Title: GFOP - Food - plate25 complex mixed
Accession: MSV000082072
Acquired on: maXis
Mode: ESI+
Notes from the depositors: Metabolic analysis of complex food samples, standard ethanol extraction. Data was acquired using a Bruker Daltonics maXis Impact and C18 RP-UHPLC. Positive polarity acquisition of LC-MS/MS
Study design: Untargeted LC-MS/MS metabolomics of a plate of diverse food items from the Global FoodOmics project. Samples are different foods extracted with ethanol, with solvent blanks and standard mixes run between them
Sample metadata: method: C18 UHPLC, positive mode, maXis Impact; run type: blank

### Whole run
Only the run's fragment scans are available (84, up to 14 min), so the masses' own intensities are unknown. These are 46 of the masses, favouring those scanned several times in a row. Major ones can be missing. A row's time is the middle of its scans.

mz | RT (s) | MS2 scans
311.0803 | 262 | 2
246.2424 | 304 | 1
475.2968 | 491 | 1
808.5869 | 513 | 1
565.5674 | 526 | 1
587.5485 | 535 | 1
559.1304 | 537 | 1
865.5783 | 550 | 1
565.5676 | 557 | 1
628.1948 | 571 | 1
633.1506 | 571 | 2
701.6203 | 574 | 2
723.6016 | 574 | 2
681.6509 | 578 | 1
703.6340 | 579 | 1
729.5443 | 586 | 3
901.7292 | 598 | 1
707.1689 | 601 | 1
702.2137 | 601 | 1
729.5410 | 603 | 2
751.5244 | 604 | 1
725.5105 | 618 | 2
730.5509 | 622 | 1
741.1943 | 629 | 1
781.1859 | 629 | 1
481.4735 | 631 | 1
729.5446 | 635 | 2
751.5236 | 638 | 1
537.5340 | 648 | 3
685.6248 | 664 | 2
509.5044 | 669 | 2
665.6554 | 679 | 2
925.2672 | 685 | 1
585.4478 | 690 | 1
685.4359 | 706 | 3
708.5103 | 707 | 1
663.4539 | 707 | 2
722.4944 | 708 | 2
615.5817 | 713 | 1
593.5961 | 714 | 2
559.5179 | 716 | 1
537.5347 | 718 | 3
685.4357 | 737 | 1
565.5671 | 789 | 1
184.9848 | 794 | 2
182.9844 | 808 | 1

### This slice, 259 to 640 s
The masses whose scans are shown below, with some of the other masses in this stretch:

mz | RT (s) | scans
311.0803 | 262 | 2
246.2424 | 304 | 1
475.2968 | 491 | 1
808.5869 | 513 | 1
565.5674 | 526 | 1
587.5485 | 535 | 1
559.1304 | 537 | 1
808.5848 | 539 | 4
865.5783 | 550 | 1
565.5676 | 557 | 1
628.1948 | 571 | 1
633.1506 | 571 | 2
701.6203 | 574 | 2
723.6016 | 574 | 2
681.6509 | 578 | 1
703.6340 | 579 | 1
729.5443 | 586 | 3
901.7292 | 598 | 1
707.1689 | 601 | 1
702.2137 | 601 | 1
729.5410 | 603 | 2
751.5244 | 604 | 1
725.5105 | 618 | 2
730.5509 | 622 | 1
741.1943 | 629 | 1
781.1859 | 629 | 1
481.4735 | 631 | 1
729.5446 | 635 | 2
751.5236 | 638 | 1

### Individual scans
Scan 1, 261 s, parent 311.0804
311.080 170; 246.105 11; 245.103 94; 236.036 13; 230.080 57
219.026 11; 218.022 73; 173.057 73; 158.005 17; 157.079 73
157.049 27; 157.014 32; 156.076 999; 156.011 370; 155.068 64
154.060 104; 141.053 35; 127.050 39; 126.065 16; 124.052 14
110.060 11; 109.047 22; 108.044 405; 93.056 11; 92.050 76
[M+H]+ of C12H14N4O4S, probably Sulfadimethoxine, COc1cc(NS(=O)(=O)c2ccc(N)cc2)nc(OC)n1. Class: Benzene and substituted derivatives.
Annotated peaks:
- 311.080 C12H15N4O4S+ (precursor)
- 245.103 C12H13N4O2+ (H2O2S lost)
- 218.022 C6H8N3O4S+ (piece *S(=O)(=O)Nc1cc(OC)nc(OC)n1)
- 156.076 C6H10N3O2+ (piece *Nc1cc(OC)nc(OC)n1)
- 156.011 C6H6NO2S+ (piece *S(=O)(=O)c1ccc(N)cc1)
- 154.060 C6H8N3O2+ (piece *Nc1cc(OC)nc(OC)n1)
- 108.044 C6H6NO+
- 92.050 C6H6N+ (piece *c1ccc(N)cc1)
Ranked candidates for C12H14N4O4S [M+H]+:
- Sulfadimethoxine, COc1cc(NS(=O)(=O)c2ccc(N)cc2)nc(OC)n1, p=79%
- sulphamoprine, COc1cc(OC)nc(NS(=O)(=O)c2ccc(N)cc2)n1, p=9%
- Sulfadoxine, COc1ncnc(NS(=O)(=O)c2ccc(N)cc2)c1OC, p=5%
- other, p=7%

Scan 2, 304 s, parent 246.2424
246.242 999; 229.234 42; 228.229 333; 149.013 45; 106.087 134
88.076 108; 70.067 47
The ion is C14H32NO2+. A better scan would help confirm this.

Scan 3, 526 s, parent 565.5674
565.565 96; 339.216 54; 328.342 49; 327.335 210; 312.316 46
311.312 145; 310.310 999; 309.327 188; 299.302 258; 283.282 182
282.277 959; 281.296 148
[M+H]+ of C36H72N2O2; a weak lead is N-[2-(hexadecanoylamino)ethyl]octadecanamide, CCCCCCCCCCCCCCCCCC(=O)NCCNC(=O)CCCCCCCCCCCCCCC or something close to it. Class: Fatty Acyls.
Annotated peaks:
- 565.565 C36H73N2O2+ (precursor)
- 327.335 C20H43N2O+
- 310.310 C20H40NO+
- 309.327 C20H41N2+
- 282.277 C18H36NO+
- 281.296 C18H37N2+
Ranked candidates for C36H72N2O2 [M+H]+:
- N-[2-(hexadecanoylamino)ethyl]octadecanamide, CCCCCCCCCCCCCCCCCC(=O)NCCNC(=O)CCCCCCCCCCCCCCC, p=43%
- other, p=57%

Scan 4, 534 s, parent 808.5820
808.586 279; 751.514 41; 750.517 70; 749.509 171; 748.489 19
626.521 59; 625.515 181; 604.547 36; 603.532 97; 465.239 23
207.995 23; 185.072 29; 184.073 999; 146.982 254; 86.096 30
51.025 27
The ion is C44H84NNaO8P+. Class: Glycerophospholipids. A better scan would help confirm this.
Annotated peaks:
- 808.586 C44H84NNaO8P+ (precursor)
- 749.509 C41H75NaO8P+ (C3H9N lost)
- 146.982 C2H5NaO4P+

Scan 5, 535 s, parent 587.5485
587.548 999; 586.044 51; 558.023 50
The ion is C36H72N2NaO2+. This ion alone may not settle the call.

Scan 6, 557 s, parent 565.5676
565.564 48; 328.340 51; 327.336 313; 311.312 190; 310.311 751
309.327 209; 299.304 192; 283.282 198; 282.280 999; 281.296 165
[M+H]+ of C36H72N2O2; a weak lead is N-[2-(hexadecanoylamino)ethyl]octadecanamide, CCCCCCCCCCCCCCCCCC(=O)NCCNC(=O)CCCCCCCCCCCCCCC or something close to it. Class: Fatty Acyls.
Annotated peaks:
- 565.564 C36H73N2O2+ (precursor)
- 327.336 C20H43N2O+
- 310.311 C20H40NO+
- 309.327 C20H41N2+
- 299.304 C18H39N2O+
- 282.280 C18H36NO+
- 281.296 C18H37N2+
Ranked candidates for C36H72N2O2 [M+H]+:
- N-[2-(hexadecanoylamino)ethyl]octadecanamide, CCCCCCCCCCCCCCCCCC(=O)NCCNC(=O)CCCCCCCCCCCCCCC, p=43%
- other, p=57%

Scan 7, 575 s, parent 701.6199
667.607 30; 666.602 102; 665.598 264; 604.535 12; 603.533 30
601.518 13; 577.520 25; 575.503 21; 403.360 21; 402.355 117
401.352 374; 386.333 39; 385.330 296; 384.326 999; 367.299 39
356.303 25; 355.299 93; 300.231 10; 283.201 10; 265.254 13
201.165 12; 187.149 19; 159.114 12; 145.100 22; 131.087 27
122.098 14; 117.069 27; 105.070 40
Best ion formula, uncertain: C44H81N2O4+. Class: Fatty Acyls.
Annotated peaks:
- 665.598 C44H77N2O2+ (2 H2O lost)
- 401.352 C26H45N2O+
- 384.326 C26H42NO+
- 355.299 C25H39O+
- 105.070 C8H9+
Ranked candidates for C44H80N2O4 [M+H]+:
- CCCCCCC(O)CCCCCCCCCCC(=O)NCc1cccc(CNC(=O)CCCCCCCCCCC(O)CCCCCC)c1, p=28%
- CCCCCCC(O)CCCCCCCCCCC(=O)NCc1ccc(CNC(=O)CCCCCCCCCCC(O)CCCCCC)cc1, p=17%
- CCCCCCCC(O)CCCCCCCCCC(=O)NCc1cccc(CNC(=O)CCCCCCCCCC(O)CCCCCCC)c1, p=3%
- other, p=52%

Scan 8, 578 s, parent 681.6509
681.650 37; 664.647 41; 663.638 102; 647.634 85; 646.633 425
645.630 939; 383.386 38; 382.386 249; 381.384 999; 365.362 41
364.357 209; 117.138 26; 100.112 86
[M+H]+ of C42H84N2O4; a weak lead is CCCCCCC(O)CCCCCCCCCCC(=O)NCCCCCCNC(=O)CCCCCCCCCCC(O)CCCCCC or something close to it. Class: Fatty Acyls.
Annotated peaks:
- 681.650 C42H85N2O4+ (precursor)
- 663.638 C42H83N2O3+ (H2O lost)
- 645.630 C42H81N2O2+ (2 H2O lost)
- 381.384 C24H49N2O+
- 364.357 C24H46NO+
- 100.112 C6H14N+

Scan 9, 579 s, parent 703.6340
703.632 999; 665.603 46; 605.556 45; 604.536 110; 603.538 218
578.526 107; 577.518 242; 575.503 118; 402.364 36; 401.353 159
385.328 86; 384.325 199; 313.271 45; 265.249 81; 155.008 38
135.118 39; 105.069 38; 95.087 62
Elutes with scan 8, and the two masses fit one molecule, C42H84N2O4, as [M+H]+ there and [M+Na]+ here. Without that clue: [M+H]+ of C44H82N2O4; a weak lead is CCCCCCCCC=CCCCCCCCC(=O)OCC(CN1CCN(C)CC1)OC(=O)CCCCCCCC=CCCCCCCCC or something close to it. A better scan would help confirm this.
Annotated peaks:
- 703.632 C44H83N2O4+ (precursor)
- 605.556 C42H71NO+•
- 603.538 C42H69NO+•
- 577.518 C37H69O4+
- 575.503 C37H67O4+
- 401.353 C26H45N2O+
- 384.325 C26H42NO+
- 313.271 C19H37O3+
- 155.008 C5H3N2O4+
- 105.069 C8H9+

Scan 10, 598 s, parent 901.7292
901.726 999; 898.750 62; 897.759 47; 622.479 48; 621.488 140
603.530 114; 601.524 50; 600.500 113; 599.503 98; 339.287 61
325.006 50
C59H97O6+; most likely C59H96O6 as [M+H]+. No structure assigned. Class: Glycerolipids.
Annotated peaks:
- 901.726 C59H97O6+ (precursor)
- 621.488 C41H65O4+
- 603.530 C39H71O4+
- 599.503 C39H67O4+
- 339.287 C21H39O3+

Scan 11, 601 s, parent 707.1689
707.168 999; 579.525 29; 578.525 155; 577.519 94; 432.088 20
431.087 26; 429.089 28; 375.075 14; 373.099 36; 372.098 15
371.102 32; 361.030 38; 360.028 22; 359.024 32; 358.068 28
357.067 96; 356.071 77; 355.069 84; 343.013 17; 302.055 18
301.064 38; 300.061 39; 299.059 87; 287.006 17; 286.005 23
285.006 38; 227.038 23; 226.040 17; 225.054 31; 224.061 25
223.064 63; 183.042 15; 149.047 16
Reads as siloxane background ion. A better scan would help confirm this.

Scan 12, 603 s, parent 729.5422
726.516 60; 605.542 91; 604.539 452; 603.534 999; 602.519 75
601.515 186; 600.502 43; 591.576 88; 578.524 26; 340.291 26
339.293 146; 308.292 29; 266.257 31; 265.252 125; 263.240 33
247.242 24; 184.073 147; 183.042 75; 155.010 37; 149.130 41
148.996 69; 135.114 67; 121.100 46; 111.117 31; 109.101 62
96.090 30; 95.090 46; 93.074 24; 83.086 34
[M+H]+ of C41H77O8P; a weak lead is CCCCCCCCC=CCCCCCCCC(=O)OCC(COP(=O)(O)OCC)OC(=O)CCCCCCCC=CCCCCCCCC or something close to it. Class: Glycerophospholipids.
Annotated peaks:
- 603.534 C39H71O4+
- 601.515 C39H69O4+
- 265.252 C18H33O+
- 183.042 C5H12O5P+
- 121.100 C9H13+
- 109.101 C8H13+

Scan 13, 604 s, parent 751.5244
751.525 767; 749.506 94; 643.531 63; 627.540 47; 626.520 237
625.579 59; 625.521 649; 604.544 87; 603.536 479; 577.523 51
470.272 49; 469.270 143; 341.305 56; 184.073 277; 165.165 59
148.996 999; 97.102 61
Comes out with scan 12, and the two masses fit one molecule, C41H77O8P, as [M+H]+ there and [M+Na]+ here. That would make the ion C41H77NaO8P+.
Annotated peaks:
- 751.525 C41H77NaO8P+ (precursor)
- 643.531 C41H71O5+
- 626.520 C39H71NaO4+•
- 625.579 C39H77O5+
- 603.536 C39H71O4+
- 341.305 C21H41O3+
- 148.996 C2H7NaO4P+
- 97.102 C7H13+

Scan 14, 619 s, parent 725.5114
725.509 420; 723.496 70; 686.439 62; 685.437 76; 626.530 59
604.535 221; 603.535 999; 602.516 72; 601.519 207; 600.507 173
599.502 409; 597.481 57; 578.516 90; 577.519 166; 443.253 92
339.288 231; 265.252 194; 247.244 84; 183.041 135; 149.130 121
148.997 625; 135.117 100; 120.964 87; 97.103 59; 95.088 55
Best ion formula, uncertain: C41H74O8P+. This ion alone may not settle the call.
Annotated peaks:
- 725.509 C41H74O8P+ (precursor)
- 603.535 C39H71O4+
- 601.519 C39H69O4+
- 599.502 C39H67O4+
- 577.519 C37H69O4+
- 443.253 C23H40O6P+
- 339.288 C21H39O3+
- 265.252 C18H33O+
- 183.041 C5H12O5P+
- 135.117 C10H15+

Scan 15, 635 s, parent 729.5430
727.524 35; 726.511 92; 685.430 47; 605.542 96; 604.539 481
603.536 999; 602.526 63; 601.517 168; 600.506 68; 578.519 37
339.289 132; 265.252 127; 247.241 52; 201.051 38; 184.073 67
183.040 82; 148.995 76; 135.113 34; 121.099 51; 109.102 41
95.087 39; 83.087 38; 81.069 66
[M+H]+ of C41H77O8P; a weak lead is CCCCCCCCC=CCCCCCCCC(=O)OCC(COP(=O)(O)OCC)OC(=O)CCCCCCCC=CCCCCCCCC or something close to it. Class: Glycerophospholipids.
Annotated peaks:
- 603.536 C39H71O4+
- 601.517 C39H69O4+
- 339.289 C21H39O3+
- 265.252 C18H33O+
- 247.241 C18H31+
- 109.102 C8H13+
- 81.069 C6H9+

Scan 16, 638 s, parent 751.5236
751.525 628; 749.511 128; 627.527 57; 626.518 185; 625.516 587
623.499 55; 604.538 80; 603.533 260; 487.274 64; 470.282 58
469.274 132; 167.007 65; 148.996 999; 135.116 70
Comes out with scan 15, and the two masses fit one molecule, C41H77O8P, as [M+H]+ there and [M+Na]+ here. The ion is then C41H77NaO8P+.

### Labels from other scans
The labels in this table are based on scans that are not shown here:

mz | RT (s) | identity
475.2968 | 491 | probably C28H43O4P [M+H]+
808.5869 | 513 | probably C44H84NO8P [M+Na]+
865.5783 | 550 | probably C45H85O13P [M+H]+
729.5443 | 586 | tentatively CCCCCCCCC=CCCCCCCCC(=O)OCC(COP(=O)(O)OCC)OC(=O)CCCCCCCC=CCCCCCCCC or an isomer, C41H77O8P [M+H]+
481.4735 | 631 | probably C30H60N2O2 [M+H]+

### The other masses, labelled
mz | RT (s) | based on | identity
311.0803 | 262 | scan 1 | likely Sulfadimethoxine, C12H14N4O4S [M+H]+, often an added standard
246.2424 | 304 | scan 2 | probably C14H32NO2+
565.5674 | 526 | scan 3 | tentatively N-[2-(hexadecanoylamino)ethyl]octadecanamide or an isomer, C36H72N2O2 [M+H]+, usually a lab contaminant
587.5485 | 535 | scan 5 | probably C36H72N2NaO2+
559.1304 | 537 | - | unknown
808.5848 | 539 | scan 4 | probably C44H84NNaO8P+
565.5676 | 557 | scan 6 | tentatively N-[2-(hexadecanoylamino)ethyl]octadecanamide or an isomer, C36H72N2O2 [M+H]+, usually a lab contaminant
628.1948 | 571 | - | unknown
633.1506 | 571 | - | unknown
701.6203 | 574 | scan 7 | tentatively C44H81N2O4+
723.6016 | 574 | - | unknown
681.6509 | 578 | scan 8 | tentatively CCCCCCC(O)CCCCCCCCCCC(=O)NCCCCCCNC(=O)CCCCCCCCCCC(O)CCCCCC or an isomer, C42H84N2O4 [M+H]+, usually a lab contaminant
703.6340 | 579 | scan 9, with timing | tentatively CCCCCCCCC=CCCCCCCCC(=O)OCC(CN1CCN(C)CC1)OC(=O)CCCCCCCC=CCCCCCCCC or an isomer, C44H82N2O4 [M+H]+, though it may just be [M+Na]+ of the molecule that gives 681.6509 (C42H84N2O4), usually a lab contaminant
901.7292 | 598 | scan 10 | probably C59H96O6 [M+H]+
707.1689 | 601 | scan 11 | probably a siloxane background ion
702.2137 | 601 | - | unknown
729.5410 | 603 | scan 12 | tentatively CCCCCCCCC=CCCCCCCCC(=O)OCC(COP(=O)(O)OCC)OC(=O)CCCCCCCC=CCCCCCCCC or an isomer, C41H77O8P [M+H]+
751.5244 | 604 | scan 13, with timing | probably [M+Na]+ of the molecule that gives 729.5410 (C41H77O8P)
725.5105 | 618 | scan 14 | tentatively C41H74O8P+
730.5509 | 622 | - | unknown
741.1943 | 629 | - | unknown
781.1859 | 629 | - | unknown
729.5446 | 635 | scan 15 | tentatively CCCCCCCCC=CCCCCCCCC(=O)OCC(COP(=O)(O)OCC)OC(=O)CCCCCCCC=CCCCCCCCC or an isomer, C41H77O8P [M+H]+
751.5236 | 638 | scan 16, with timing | probably [M+Na]+ of the molecule that gives 729.5446 (C41H77O8P)

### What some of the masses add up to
- At 603 s, 2 masses probably come from one molecule, tentatively CCCCCCCCC=CCCCCCCCC(=O)OCC(COP(=O)(O)OCC)OC(=O)CCCCCCCC=CCCCCCCCC or an isomer (C41H77O8P): 729.5410 [M+H]+ and 751.5244 [M+Na]+.
- At 635 s, 2 masses probably come from one molecule, tentatively CCCCCCCCC=CCCCCCCCC(=O)OCC(COP(=O)(O)OCC)OC(=O)CCCCCCCC=CCCCCCCCC or an isomer (C41H77O8P): 729.5446 [M+H]+ and 751.5236 [M+Na]+.